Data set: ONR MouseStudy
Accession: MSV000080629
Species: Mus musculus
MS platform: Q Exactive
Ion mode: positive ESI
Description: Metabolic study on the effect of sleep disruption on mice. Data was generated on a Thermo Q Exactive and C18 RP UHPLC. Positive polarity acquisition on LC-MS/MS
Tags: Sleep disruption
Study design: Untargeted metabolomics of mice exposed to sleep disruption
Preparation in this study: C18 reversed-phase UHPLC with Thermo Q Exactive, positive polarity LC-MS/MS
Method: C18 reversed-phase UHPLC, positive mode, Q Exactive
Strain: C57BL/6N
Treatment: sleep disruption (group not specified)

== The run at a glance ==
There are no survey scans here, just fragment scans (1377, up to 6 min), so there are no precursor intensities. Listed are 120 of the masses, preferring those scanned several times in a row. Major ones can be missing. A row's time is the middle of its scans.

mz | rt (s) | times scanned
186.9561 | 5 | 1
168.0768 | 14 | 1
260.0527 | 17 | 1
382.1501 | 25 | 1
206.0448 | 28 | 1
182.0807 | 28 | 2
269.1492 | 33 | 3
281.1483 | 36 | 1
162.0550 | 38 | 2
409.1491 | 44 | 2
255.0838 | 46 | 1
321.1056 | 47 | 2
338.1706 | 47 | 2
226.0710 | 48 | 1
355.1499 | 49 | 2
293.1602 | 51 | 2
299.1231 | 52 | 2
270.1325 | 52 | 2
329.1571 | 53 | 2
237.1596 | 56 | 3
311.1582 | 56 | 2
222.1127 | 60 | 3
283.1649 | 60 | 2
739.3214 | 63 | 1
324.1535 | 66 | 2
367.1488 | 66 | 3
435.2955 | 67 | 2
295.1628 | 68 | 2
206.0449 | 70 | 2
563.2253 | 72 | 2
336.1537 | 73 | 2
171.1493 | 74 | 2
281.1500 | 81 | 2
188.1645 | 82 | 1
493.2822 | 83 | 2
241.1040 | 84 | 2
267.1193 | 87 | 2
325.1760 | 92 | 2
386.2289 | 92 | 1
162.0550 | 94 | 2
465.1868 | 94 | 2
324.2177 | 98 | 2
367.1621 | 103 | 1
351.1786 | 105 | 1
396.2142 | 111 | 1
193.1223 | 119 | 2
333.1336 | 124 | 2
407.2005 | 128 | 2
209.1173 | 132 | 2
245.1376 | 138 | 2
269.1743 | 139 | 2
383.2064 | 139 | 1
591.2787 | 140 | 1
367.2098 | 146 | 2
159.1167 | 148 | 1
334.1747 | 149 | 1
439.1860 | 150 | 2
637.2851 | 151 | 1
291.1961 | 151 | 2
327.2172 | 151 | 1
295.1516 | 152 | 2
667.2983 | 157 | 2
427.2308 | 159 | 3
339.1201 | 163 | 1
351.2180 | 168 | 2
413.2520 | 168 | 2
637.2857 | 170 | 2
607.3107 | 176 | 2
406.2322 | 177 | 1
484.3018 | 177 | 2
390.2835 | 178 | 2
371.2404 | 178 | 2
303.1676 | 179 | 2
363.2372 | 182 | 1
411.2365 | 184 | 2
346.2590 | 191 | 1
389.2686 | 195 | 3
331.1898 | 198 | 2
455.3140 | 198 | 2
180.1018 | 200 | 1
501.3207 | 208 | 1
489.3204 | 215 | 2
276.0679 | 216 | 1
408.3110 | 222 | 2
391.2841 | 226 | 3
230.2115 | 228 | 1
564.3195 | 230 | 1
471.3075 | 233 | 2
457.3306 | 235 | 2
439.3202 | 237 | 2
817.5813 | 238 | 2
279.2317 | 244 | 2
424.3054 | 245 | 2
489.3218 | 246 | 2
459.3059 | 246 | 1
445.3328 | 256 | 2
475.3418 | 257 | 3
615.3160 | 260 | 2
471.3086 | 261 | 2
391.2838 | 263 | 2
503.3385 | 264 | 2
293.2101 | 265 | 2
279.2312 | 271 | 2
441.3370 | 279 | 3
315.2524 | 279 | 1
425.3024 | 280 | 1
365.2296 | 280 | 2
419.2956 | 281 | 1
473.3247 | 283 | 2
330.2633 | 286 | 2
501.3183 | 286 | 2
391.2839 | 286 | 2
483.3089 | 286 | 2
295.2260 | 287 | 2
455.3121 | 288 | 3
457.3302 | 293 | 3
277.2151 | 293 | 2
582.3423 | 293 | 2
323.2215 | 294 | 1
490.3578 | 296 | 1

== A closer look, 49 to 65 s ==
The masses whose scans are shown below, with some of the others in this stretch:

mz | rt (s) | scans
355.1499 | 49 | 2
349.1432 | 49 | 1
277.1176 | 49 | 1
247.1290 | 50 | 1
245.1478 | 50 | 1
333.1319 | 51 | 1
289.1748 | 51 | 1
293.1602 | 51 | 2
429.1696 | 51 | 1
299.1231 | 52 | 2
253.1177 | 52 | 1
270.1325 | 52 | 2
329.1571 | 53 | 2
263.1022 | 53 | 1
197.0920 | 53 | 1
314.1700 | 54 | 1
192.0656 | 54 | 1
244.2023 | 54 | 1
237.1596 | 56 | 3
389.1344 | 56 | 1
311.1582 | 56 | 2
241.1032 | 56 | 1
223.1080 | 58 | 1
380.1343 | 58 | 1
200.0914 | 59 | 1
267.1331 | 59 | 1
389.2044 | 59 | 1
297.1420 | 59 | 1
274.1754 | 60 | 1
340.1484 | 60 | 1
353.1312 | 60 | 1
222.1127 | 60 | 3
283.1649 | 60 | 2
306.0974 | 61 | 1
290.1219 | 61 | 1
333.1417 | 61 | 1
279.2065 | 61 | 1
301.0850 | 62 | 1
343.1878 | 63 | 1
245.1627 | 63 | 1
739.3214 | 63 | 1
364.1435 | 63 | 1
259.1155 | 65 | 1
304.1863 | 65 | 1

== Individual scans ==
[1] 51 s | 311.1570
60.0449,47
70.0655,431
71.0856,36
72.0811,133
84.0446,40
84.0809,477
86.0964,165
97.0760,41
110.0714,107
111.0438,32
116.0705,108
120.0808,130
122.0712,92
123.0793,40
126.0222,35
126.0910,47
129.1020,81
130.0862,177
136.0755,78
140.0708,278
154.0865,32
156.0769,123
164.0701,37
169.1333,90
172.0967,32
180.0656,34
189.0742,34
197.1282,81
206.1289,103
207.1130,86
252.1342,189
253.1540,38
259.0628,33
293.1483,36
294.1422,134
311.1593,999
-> Ion formula probably C15H23N2O5+. Estimated probability 0.74.
Peak assignments: m/z 60.0449 C2H6NO+; m/z 70.0655 C4H8N+; m/z 71.0856 C5H11+; m/z 72.0811 C4H10N+; m/z 84.0446 C4H6NO+; m/z 84.0809 C5H10N+; m/z 86.0964 C5H12N+; m/z 97.0760 C5H9N2+; m/z 111.0438 C6H7O2+; m/z 116.0705 C5H10NO2+; m/z 120.0808 C8H10N+; m/z 126.0910 C7H12NO+; m/z 129.1020 C6H13N2O+; m/z 130.0862 C6H12NO2+; m/z 136.0755 C8H10NO+; m/z 140.0708 C7H10NO2+; m/z 154.0865 C8H12NO2+; m/z 164.0701 C9H10NO2+; m/z 169.1333 C9H17N2O+; m/z 172.0967 C8H14NO3+; m/z 180.0656 C9H10NO3+; m/z 197.1282 C10H17N2O2+; m/z 206.1289 C13H18O2+•; m/z 207.1130 C11H15N2O2+; m/z 252.1342 C14H20O4+•; m/z 253.1540 C13H21N2O3+; m/z 293.1483 C15H21N2O4+; m/z 311.1593 C15H23N2O5+ precursor

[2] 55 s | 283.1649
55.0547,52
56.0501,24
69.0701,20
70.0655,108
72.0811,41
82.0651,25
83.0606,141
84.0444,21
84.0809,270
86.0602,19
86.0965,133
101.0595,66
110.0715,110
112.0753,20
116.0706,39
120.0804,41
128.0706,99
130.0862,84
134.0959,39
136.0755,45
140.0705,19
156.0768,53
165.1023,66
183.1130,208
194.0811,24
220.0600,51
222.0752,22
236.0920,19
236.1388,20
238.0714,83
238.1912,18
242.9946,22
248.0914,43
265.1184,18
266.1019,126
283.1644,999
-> Ion formula probably C14H23N2O4+. This scan alone may not settle the call. Estimated probability 0.87.
Peak assignments: m/z 55.0547 C4H7+; m/z 56.0501 C3H6N+; m/z 69.0701 C5H9+; m/z 70.0655 C4H8N+; m/z 72.0811 C4H10N+; m/z 82.0651 C5H8N+; m/z 83.0606 C4H7N2+; m/z 84.0444 C4H6NO+; m/z 84.0809 C5H10N+; m/z 86.0602 C4H8NO+; m/z 86.0965 C5H12N+; m/z 101.0595 C5H9O2+; m/z 116.0706 C5H10NO2+; m/z 120.0804 C8H10N+; m/z 128.0706 C6H10NO2+; m/z 130.0862 C6H12NO2+; m/z 134.0959 C9H12N+; m/z 136.0755 C8H10NO+; m/z 140.0705 C7H10NO2+; m/z 165.1023 C9H13N2O+; m/z 183.1130 C9H15N2O2+; m/z 194.0811 C10H12NO3+; m/z 283.1644 C14H23N2O4+ precursor

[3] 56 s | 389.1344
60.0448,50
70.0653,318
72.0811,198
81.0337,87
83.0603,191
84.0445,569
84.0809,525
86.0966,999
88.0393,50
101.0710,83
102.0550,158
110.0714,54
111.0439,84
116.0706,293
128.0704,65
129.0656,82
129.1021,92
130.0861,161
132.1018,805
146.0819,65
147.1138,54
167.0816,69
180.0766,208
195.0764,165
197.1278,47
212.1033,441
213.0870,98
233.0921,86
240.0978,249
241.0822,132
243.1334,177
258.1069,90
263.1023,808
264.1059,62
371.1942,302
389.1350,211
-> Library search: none. Formula candidates: C19H21N2O7+ 0.49. Small ions: 146.0819 C6H12NO3+, 129.0656 C5H9N2O2+, 116.0706 C5H10NO2+, 102.0550 C4H8NO2+, 101.0710 C4H9N2O+, 86.0966 C5H12N+, 84.0809 C5H10N+, 84.0445 C4H6NO+, 83.0603 C4H7N2+, 72.0811 C4H10N+, 70.0653 C4H8N+, 60.0448 C2H6NO+. Commonly read as 86.0966 (leucine or isoleucine immonium), 84.0809 (lysine or pipecolate immonium), 84.0445 (glutamate or glutamine fragment), though other structures fit.

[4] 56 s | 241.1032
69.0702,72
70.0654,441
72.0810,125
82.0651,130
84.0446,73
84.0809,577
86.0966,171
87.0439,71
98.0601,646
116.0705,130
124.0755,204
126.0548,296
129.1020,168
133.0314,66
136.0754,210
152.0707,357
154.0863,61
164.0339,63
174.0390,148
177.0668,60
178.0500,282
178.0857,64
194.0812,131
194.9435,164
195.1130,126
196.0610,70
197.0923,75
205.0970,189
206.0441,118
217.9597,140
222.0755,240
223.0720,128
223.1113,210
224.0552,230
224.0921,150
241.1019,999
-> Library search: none. Formula: undetermined. Small ions: 87.0439 C4H7O2+, 69.0702 C5H9+.

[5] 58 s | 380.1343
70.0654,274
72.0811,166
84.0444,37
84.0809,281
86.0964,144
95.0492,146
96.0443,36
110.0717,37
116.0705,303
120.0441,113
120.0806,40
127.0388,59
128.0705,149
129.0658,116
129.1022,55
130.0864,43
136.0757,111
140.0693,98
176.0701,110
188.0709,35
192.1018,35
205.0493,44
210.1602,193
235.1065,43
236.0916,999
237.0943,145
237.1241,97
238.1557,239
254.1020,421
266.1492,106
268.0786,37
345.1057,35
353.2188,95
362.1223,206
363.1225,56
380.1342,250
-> Ion formula probably C18H22NO8+. This scan alone may not settle the call. Estimated probability 0.66.
Peak assignments: m/z 70.0654 C4H8N+; m/z 72.0811 C4H10N+; m/z 84.0809 C5H10N+; m/z 86.0964 C5H12N+; m/z 95.0492 C6H7O+; m/z 116.0705 C5H10NO2+; m/z 120.0441 C7H6NO+; m/z 127.0388 C6H7O3+; m/z 128.0705 C6H10NO2+; m/z 130.0864 C6H12NO2+; m/z 136.0757 C8H10NO+; m/z 176.0701 C10H10NO2+; m/z 205.0493 C11H9O4+; m/z 236.0916 C12H14NO4+; m/z 254.1020 C12H16NO5+; m/z 362.1223 C18H20NO7+; m/z 380.1342 C18H22NO8+ precursor

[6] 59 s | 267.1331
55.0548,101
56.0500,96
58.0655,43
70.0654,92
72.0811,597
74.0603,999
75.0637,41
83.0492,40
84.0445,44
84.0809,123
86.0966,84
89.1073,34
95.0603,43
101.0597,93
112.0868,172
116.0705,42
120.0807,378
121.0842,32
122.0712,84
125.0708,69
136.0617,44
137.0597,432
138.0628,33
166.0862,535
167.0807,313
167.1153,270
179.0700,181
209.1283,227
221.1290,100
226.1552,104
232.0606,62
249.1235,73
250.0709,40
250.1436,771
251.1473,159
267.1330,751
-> [M+H]+ of C13H18N2O4; a weak lead is H-Thr-Phe-OH, CC(O)C(N)C(=O)NC(Cc1ccccc1)C(=O)O or something close to it. Estimated probability 0.58. Class: Carboxylic acids and derivatives.
Peak assignments: m/z 55.0548 C4H7+; m/z 56.0500 C3H6N+; m/z 58.0655 C3H8N+; m/z 70.0654 C4H8N+; m/z 72.0811 C4H10N+; m/z 74.0603 C3H8NO+; m/z 83.0492 C5H7O+; m/z 84.0445 C4H6NO+; m/z 84.0809 C5H10N+; m/z 86.0966 C5H12N+; m/z 95.0603 C5H7N2+; m/z 101.0597 C5H9O2+; m/z 116.0705 C5H10NO2+; m/z 120.0807 C8H10N+; m/z 125.0708 C6H9N2O+; m/z 137.0597 C8H9O2+; m/z 166.0862 C9H12NO2+; m/z 167.0807 C8H11N2O2+; m/z 179.0700 C10H11O3+; m/z 209.1283 C11H17N2O2+; m/z 221.1290 C12H17N2O2+; m/z 249.1235 C13H17N2O3+; m/z 267.1330 C13H19N2O4+ precursor

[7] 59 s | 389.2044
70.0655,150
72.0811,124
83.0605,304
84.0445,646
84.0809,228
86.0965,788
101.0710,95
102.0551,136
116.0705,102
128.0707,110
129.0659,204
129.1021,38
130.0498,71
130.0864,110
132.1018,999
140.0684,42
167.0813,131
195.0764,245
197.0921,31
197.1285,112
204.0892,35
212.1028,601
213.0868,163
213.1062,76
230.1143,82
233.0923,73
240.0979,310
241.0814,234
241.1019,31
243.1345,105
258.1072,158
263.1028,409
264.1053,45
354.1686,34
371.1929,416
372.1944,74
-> Likely formula C16H28N4O7 ([M+H]+, ion C16H29N4O7+). This scan alone may not settle the call. Estimated probability 0.84.
Peak assignments: m/z 70.0655 C4H8N+; m/z 72.0811 C4H10N+; m/z 83.0605 C4H7N2+; m/z 84.0445 C4H6NO+; m/z 84.0809 C5H10N+; m/z 86.0965 C5H12N+; m/z 101.0710 C4H9N2O+; m/z 102.0551 C4H8NO2+; m/z 116.0705 C5H10NO2+; m/z 128.0707 C6H10NO2+; m/z 129.0659 C5H9N2O2+; m/z 130.0498 C5H8NO3+; m/z 130.0864 C6H12NO2+; m/z 132.1018 C6H14NO2+; m/z 167.0813 C8H11N2O2+; m/z 195.0764 C9H11N2O3+; m/z 197.1285 C10H17N2O2+; m/z 212.1028 C9H14N3O3+; m/z 213.0868 C9H13N2O4+; m/z 230.1143 C9H16N3O4+; m/z 240.0979 C10H14N3O4+; m/z 241.0814 C10H13N2O5+; m/z 243.1345 C11H19N2O4+; m/z 258.1072 C10H16N3O5+; m/z 263.1028 C13H15N2O4+; m/z 371.1929 C16H27N4O6+

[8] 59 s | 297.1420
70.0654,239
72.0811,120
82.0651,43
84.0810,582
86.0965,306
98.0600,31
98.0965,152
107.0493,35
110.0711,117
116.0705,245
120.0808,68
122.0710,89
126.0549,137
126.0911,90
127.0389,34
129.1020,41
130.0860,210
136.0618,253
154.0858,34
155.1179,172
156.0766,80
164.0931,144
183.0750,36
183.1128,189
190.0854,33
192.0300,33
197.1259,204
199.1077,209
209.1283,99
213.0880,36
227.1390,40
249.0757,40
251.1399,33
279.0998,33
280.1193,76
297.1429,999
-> Likely formula C14H20N2O5 ([M+H]+, ion C14H21N2O5+). This scan alone may not settle the call. Estimated probability 0.85.
Possible structures (probability): CC(=O)NC(CCCCn1cc(O)c(=O)cc1C)C(=O)O as [M+H]+ (in silico): 0.05; CC(=O)NC(CCCCn1ccc(=O)c(O)c1C)C(=O)O as [M+H]+ (in silico): 0.03; CC(=O)NC(CCCC[n+]1cc(O)cc(CO)c1)C(=O)O as [M]+: 0.03; not listed: 0.89
Peak assignments: m/z 70.0654 C4H8N+; m/z 72.0811 C4H10N+; m/z 82.0651 C5H8N+; m/z 84.0810 C5H10N+; m/z 86.0965 C5H12N+; m/z 98.0600 C5H8NO+; m/z 98.0965 C6H12N+; m/z 107.0493 C7H7O+; m/z 116.0705 C5H10NO2+; m/z 120.0808 C8H10N+; m/z 126.0549 C6H8NO2+; m/z 126.0911 C7H12NO+; m/z 127.0389 C6H7O3+; m/z 129.1020 C6H13N2O+; m/z 130.0860 C6H12NO2+; m/z 154.0858 C8H12NO2+; m/z 155.1179 C8H15N2O+; m/z 183.1128 C9H15N2O2+; m/z 190.0854 C11H12NO2+; m/z 199.1077 C9H15N2O3+; m/z 209.1283 C11H17N2O2+; m/z 213.0880 C9H13N2O4+; m/z 227.1390 C11H19N2O3+; m/z 251.1399 C13H19N2O3+; m/z 280.1193 C14H18NO5+; m/z 297.1429 C14H21N2O5+ precursor

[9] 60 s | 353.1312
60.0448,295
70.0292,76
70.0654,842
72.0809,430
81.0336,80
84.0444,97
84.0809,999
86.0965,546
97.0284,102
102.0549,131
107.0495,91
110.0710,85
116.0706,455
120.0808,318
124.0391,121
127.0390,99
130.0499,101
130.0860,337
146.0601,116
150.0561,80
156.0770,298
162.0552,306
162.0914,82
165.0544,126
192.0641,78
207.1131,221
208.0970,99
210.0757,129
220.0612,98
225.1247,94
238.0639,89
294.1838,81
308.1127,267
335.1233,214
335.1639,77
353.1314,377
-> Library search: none. Formula candidates: C14H22N2NaO7+ 0.21. Small ions: 130.0499 C5H8NO3+, 120.0808 C8H10N+, 116.0706 C5H10NO2+, 107.0495 C7H7O+, 102.0549 C4H8NO2+, 86.0965 C5H12N+, 84.0809 C5H10N+, 84.0444 C4H6NO+, 72.0809 C4H10N+, 70.0654 C4H8N+, 70.0292 C3H4NO+, 60.0448 C2H6NO+. Commonly read as 120.0808 (phenylalanine immonium), 86.0965 (leucine or isoleucine immonium), 84.0809 (lysine or pipecolate immonium), though other structures fit.

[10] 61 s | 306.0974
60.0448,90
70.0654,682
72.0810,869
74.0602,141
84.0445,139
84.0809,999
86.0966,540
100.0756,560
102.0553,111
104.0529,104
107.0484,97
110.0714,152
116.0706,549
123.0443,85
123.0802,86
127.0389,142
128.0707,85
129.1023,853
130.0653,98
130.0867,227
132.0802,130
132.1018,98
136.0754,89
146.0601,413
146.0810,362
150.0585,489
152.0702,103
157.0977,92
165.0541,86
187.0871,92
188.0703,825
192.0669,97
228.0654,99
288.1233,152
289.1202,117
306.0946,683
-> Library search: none. Formula: undetermined. Small ions: 132.0802 C9H10N+, 130.0653 C9H8N+, 116.0706 C5H10NO2+, 102.0553 C4H8NO2+, 86.0966 C5H12N+, 84.0809 C5H10N+, 84.0445 C4H6NO+, 74.0602 C3H8NO+, 72.0810 C4H10N+, 70.0654 C4H8N+, 60.0448 C2H6NO+. Commonly read as 86.0966 (leucine or isoleucine immonium), 84.0809 (lysine or pipecolate immonium), 70.0654 (proline immonium), though other structures fit.

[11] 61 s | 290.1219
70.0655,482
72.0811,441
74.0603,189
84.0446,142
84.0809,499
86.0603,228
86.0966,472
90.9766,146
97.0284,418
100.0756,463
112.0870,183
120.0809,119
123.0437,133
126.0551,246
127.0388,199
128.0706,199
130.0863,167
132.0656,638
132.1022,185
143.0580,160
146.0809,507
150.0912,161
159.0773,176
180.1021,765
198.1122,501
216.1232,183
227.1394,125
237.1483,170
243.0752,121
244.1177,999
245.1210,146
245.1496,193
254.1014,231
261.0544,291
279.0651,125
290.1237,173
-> Likely formula C12H19NO7 ([M+H]+, ion C12H20NO7+). This scan alone may not settle the call. Estimated probability 0.72.
Peak assignments: m/z 70.0655 C4H8N+; m/z 72.0811 C4H10N+; m/z 74.0603 C3H8NO+; m/z 84.0446 C4H6NO+; m/z 84.0809 C5H10N+; m/z 86.0603 C4H8NO+; m/z 86.0966 C5H12N+; m/z 97.0284 C5H5O2+; m/z 100.0756 C5H10NO+; m/z 120.0809 C8H10N+; m/z 123.0437 C7H7O2+; m/z 126.0551 C6H8NO2+; m/z 127.0388 C6H7O3+; m/z 128.0706 C6H10NO2+; m/z 130.0863 C6H12NO2+; m/z 132.0656 C5H10NO3+; m/z 132.1022 C6H14NO2+; m/z 146.0809 C6H12NO3+; m/z 150.0912 C9H12NO+; m/z 180.1021 C10H14NO2+; m/z 198.1122 C10H16NO3+; m/z 216.1232 C10H18NO4+; m/z 243.0752 C10H13NO6+•; m/z 244.1177 C11H18NO5+; m/z 254.1014 C12H16NO5+; m/z 290.1237 C12H20NO7+ precursor

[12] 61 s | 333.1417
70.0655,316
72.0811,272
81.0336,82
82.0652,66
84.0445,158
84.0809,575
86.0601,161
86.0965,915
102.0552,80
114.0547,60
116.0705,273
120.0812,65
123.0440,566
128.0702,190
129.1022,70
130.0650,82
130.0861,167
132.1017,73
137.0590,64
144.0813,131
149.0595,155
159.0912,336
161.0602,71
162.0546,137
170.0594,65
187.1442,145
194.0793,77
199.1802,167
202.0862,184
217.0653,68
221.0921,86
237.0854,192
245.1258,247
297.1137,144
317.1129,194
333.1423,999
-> Ion formula probably C15H22N2NaO5+. Another ion of the same compound would help confirm this. Estimated probability 0.67.
Peak assignments: m/z 70.0655 C4H8N+; m/z 72.0811 C4H10N+; m/z 81.0336 C5H5O+; m/z 82.0652 C5H8N+; m/z 84.0445 C4H6NO+; m/z 84.0809 C5H10N+; m/z 86.0601 C4H8NO+; m/z 86.0965 C5H12N+; m/z 102.0552 C4H8NO2+; m/z 114.0547 C5H8NO2+; m/z 116.0705 C5H10NO2+; m/z 120.0812 C8H10N+; m/z 123.0440 C7H7O2+; m/z 128.0702 C6H10NO2+; m/z 129.1022 C6H13N2O+; m/z 130.0650 C9H8N+; m/z 130.0861 C6H12NO2+; m/z 132.1017 C6H14NO2+; m/z 137.0590 C8H9O2+; m/z 144.0813 C10H10N+; m/z 149.0595 C9H9O2+; m/z 159.0912 C10H11N2+; m/z 161.0602 C10H9O2+; m/z 162.0546 C9H8NO2+; m/z 170.0594 C11H8NO+; m/z 187.1442 C9H19N2O2+; m/z 194.0793 C8H13NNaO3+; m/z 202.0862 C12H12NO2+; m/z 221.0921 C11H13N2O3+; m/z 237.0854 C9H14N2NaO4+; m/z 245.1258 C12H18N2NaO2+; m/z 333.1423 C15H22N2NaO5+ precursor

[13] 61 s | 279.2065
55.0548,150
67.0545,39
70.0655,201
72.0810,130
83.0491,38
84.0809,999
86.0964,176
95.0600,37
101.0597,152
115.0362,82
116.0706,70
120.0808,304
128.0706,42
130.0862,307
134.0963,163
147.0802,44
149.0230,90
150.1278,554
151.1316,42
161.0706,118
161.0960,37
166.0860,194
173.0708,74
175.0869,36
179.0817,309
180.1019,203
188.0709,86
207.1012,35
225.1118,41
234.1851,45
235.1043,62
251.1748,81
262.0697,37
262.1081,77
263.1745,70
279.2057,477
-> Ion formula probably C16H27N2O2+. Estimated probability 0.54.
Peak assignments: m/z 55.0548 C4H7+; m/z 70.0655 C4H8N+; m/z 72.0810 C4H10N+; m/z 84.0809 C5H10N+; m/z 86.0964 C5H12N+; m/z 101.0597 C5H9O2+; m/z 116.0706 C5H10NO2+; m/z 120.0808 C8H10N+; m/z 128.0706 C6H10NO2+; m/z 130.0862 C6H12NO2+; m/z 134.0963 C9H12N+; m/z 147.0802 C10H11O+; m/z 150.1278 C10H16N+; m/z 166.0860 C9H12NO2+; m/z 179.0817 C9H11N2O2+; m/z 180.1019 C10H14NO2+; m/z 234.1851 C15H24NO+; m/z 251.1748 C14H23N2O2+; m/z 263.1745 C15H23N2O2+; m/z 279.2057 C16H27N2O2+ precursor

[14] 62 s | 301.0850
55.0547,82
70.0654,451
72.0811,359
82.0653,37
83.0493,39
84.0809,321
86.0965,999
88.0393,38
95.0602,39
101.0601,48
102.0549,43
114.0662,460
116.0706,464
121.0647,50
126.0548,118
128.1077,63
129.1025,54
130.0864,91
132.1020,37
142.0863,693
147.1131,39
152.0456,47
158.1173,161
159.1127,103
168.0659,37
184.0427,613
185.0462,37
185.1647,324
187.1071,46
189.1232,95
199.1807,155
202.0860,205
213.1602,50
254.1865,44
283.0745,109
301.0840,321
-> Ion formula probably C12H17N2O5S+. Estimated probability 0.90.
Peak assignments: m/z 55.0547 C4H7+; m/z 70.0654 C4H8N+; m/z 72.0811 C4H10N+; m/z 84.0809 C5H10N+; m/z 86.0965 C5H12N+; m/z 101.0601 C5H9O2+; m/z 102.0549 C4H8NO2+; m/z 116.0706 C5H10NO2+; m/z 121.0647 C8H9O+; m/z 126.0548 C6H8NO2+; m/z 128.1077 C7H14NO+; m/z 129.1025 C6H13N2O+; m/z 130.0864 C6H12NO2+; m/z 142.0863 C7H12NO2+; m/z 184.0427 C8H10NO2S+; m/z 187.1071 C8H15N2O3+; m/z 202.0860 C12H12NO2+; m/z 283.0745 C12H15N2O4S+; m/z 301.0840 C12H17N2O5S+ precursor

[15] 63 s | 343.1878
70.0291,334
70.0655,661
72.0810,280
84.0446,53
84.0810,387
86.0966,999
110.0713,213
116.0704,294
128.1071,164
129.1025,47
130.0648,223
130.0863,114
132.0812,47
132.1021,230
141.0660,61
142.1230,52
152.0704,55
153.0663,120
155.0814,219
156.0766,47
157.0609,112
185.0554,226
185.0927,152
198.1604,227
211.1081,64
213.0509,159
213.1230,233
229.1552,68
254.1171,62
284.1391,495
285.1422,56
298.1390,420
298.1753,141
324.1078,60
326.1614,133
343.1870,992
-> Likely formula C17H22N6O2 ([M+H]+, ion C17H23N6O2+). This scan alone may not settle the call. Estimated probability 0.86.
Possible structures for C17H22N6O2 [M+H]+ (probability): NC(N)=NCCCC1NC(=O)C(Cc2c[nH]c3ccccc23)NC1=O: 0.40; not listed: 0.60
Peak assignments: m/z 70.0291 C3H4NO+; m/z 70.0655 C4H8N+; m/z 72.0810 C4H10N+; m/z 84.0446 C4H6NO+; m/z 84.0810 C5H10N+; m/z 86.0966 C5H12N+; m/z 110.0713 C5H8N3+; m/z 116.0704 C5H10NO2+; m/z 128.1071 C7H14NO+; m/z 129.1025 C6H13N2O+; m/z 130.0648 C9H8N+; m/z 130.0863 C6H12NO2+; m/z 132.0812 C9H10N+; m/z 132.1021 C6H14NO2+; m/z 141.0660 C6H9N2O2+; m/z 142.1230 C8H16NO+; m/z 152.0704 C8H10NO2+; m/z 153.0663 C7H9N2O2+; m/z 155.0814 C7H11N2O2+; m/z 156.0766 C6H10N3O2+; m/z 213.0509 C9H5N6O+; m/z 213.1230 C8H15N5O2+•; m/z 284.1391 C16H18N3O2+; m/z 326.1614 C17H20N5O2+; m/z 343.1870 C17H23N6O2+ precursor

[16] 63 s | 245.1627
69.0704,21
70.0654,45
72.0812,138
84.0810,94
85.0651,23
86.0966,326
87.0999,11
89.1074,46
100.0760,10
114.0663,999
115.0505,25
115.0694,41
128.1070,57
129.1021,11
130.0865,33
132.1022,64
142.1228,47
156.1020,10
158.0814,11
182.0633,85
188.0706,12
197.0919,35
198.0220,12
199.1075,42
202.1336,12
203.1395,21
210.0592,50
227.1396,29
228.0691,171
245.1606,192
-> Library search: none. Formula: undetermined. Small ions: 132.1022 C6H14NO2+, 86.0966 C5H12N+, 84.0810 C5H10N+, 72.0812 C4H10N+. Commonly read as 86.0966 (leucine or isoleucine immonium), though other structures fit.

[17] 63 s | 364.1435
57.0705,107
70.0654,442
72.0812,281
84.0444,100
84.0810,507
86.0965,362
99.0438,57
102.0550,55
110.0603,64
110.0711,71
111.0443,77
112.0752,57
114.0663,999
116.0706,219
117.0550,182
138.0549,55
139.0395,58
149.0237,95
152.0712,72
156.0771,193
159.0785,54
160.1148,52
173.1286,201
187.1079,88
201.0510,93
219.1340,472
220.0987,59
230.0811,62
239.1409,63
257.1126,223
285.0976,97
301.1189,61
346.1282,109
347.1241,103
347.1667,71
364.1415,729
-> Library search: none. Formula: undetermined. Small ions: 152.0712 C8H10NO2+, 139.0395 C7H7O3+, 117.0550 C5H9O3+, 116.0706 C5H10NO2+, 110.0603 C6H8NO+, 102.0550 C4H8NO2+, 86.0965 C5H12N+, 84.0810 C5H10N+, 84.0444 C4H6NO+, 72.0812 C4H10N+, 70.0654 C4H8N+, 57.0705 C4H9+. Commonly read as 86.0965 (leucine or isoleucine immonium), 84.0810 (lysine or pipecolate immonium), 70.0654 (proline immonium), though other structures fit.

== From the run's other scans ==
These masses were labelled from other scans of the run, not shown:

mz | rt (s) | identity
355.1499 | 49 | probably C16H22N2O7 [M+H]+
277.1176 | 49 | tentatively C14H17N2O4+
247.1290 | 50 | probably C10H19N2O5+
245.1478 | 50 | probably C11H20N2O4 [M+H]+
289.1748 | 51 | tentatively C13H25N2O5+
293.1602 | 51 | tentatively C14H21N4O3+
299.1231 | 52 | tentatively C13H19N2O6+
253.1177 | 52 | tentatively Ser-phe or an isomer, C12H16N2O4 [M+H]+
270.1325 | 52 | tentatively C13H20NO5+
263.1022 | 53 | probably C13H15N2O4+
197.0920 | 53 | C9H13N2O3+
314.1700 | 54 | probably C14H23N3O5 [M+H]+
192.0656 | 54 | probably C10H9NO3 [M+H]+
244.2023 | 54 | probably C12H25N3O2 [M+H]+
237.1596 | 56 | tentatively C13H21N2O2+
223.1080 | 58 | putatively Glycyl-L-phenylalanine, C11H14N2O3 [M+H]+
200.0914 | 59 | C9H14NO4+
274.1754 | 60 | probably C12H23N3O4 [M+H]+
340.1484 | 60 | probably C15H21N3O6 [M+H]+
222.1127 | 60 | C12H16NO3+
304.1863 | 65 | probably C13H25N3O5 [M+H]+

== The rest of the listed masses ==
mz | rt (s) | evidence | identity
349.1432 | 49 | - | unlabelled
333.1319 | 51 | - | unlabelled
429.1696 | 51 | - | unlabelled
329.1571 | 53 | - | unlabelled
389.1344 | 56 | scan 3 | unlabelled
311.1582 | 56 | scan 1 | tentatively C15H23N2O5+
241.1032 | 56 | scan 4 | unlabelled
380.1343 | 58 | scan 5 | tentatively C18H22NO8+
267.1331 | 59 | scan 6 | tentatively H-Thr-Phe-OH or an isomer, C13H18N2O4 [M+H]+
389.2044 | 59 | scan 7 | probably C16H28N4O7 [M+H]+
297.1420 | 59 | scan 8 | probably C14H20N2O5 [M+H]+
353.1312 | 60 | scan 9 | unlabelled
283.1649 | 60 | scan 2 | tentatively C14H23N2O4+
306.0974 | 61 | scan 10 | unlabelled
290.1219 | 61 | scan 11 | probably C12H19NO7 [M+H]+
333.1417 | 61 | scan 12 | tentatively C15H22N2NaO5+
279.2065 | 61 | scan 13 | tentatively C16H27N2O2+
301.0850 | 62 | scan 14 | tentatively C12H17N2O5S+
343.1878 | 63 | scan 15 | probably C17H22N6O2 [M+H]+
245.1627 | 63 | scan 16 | unlabelled
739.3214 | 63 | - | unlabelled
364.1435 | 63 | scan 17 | unlabelled
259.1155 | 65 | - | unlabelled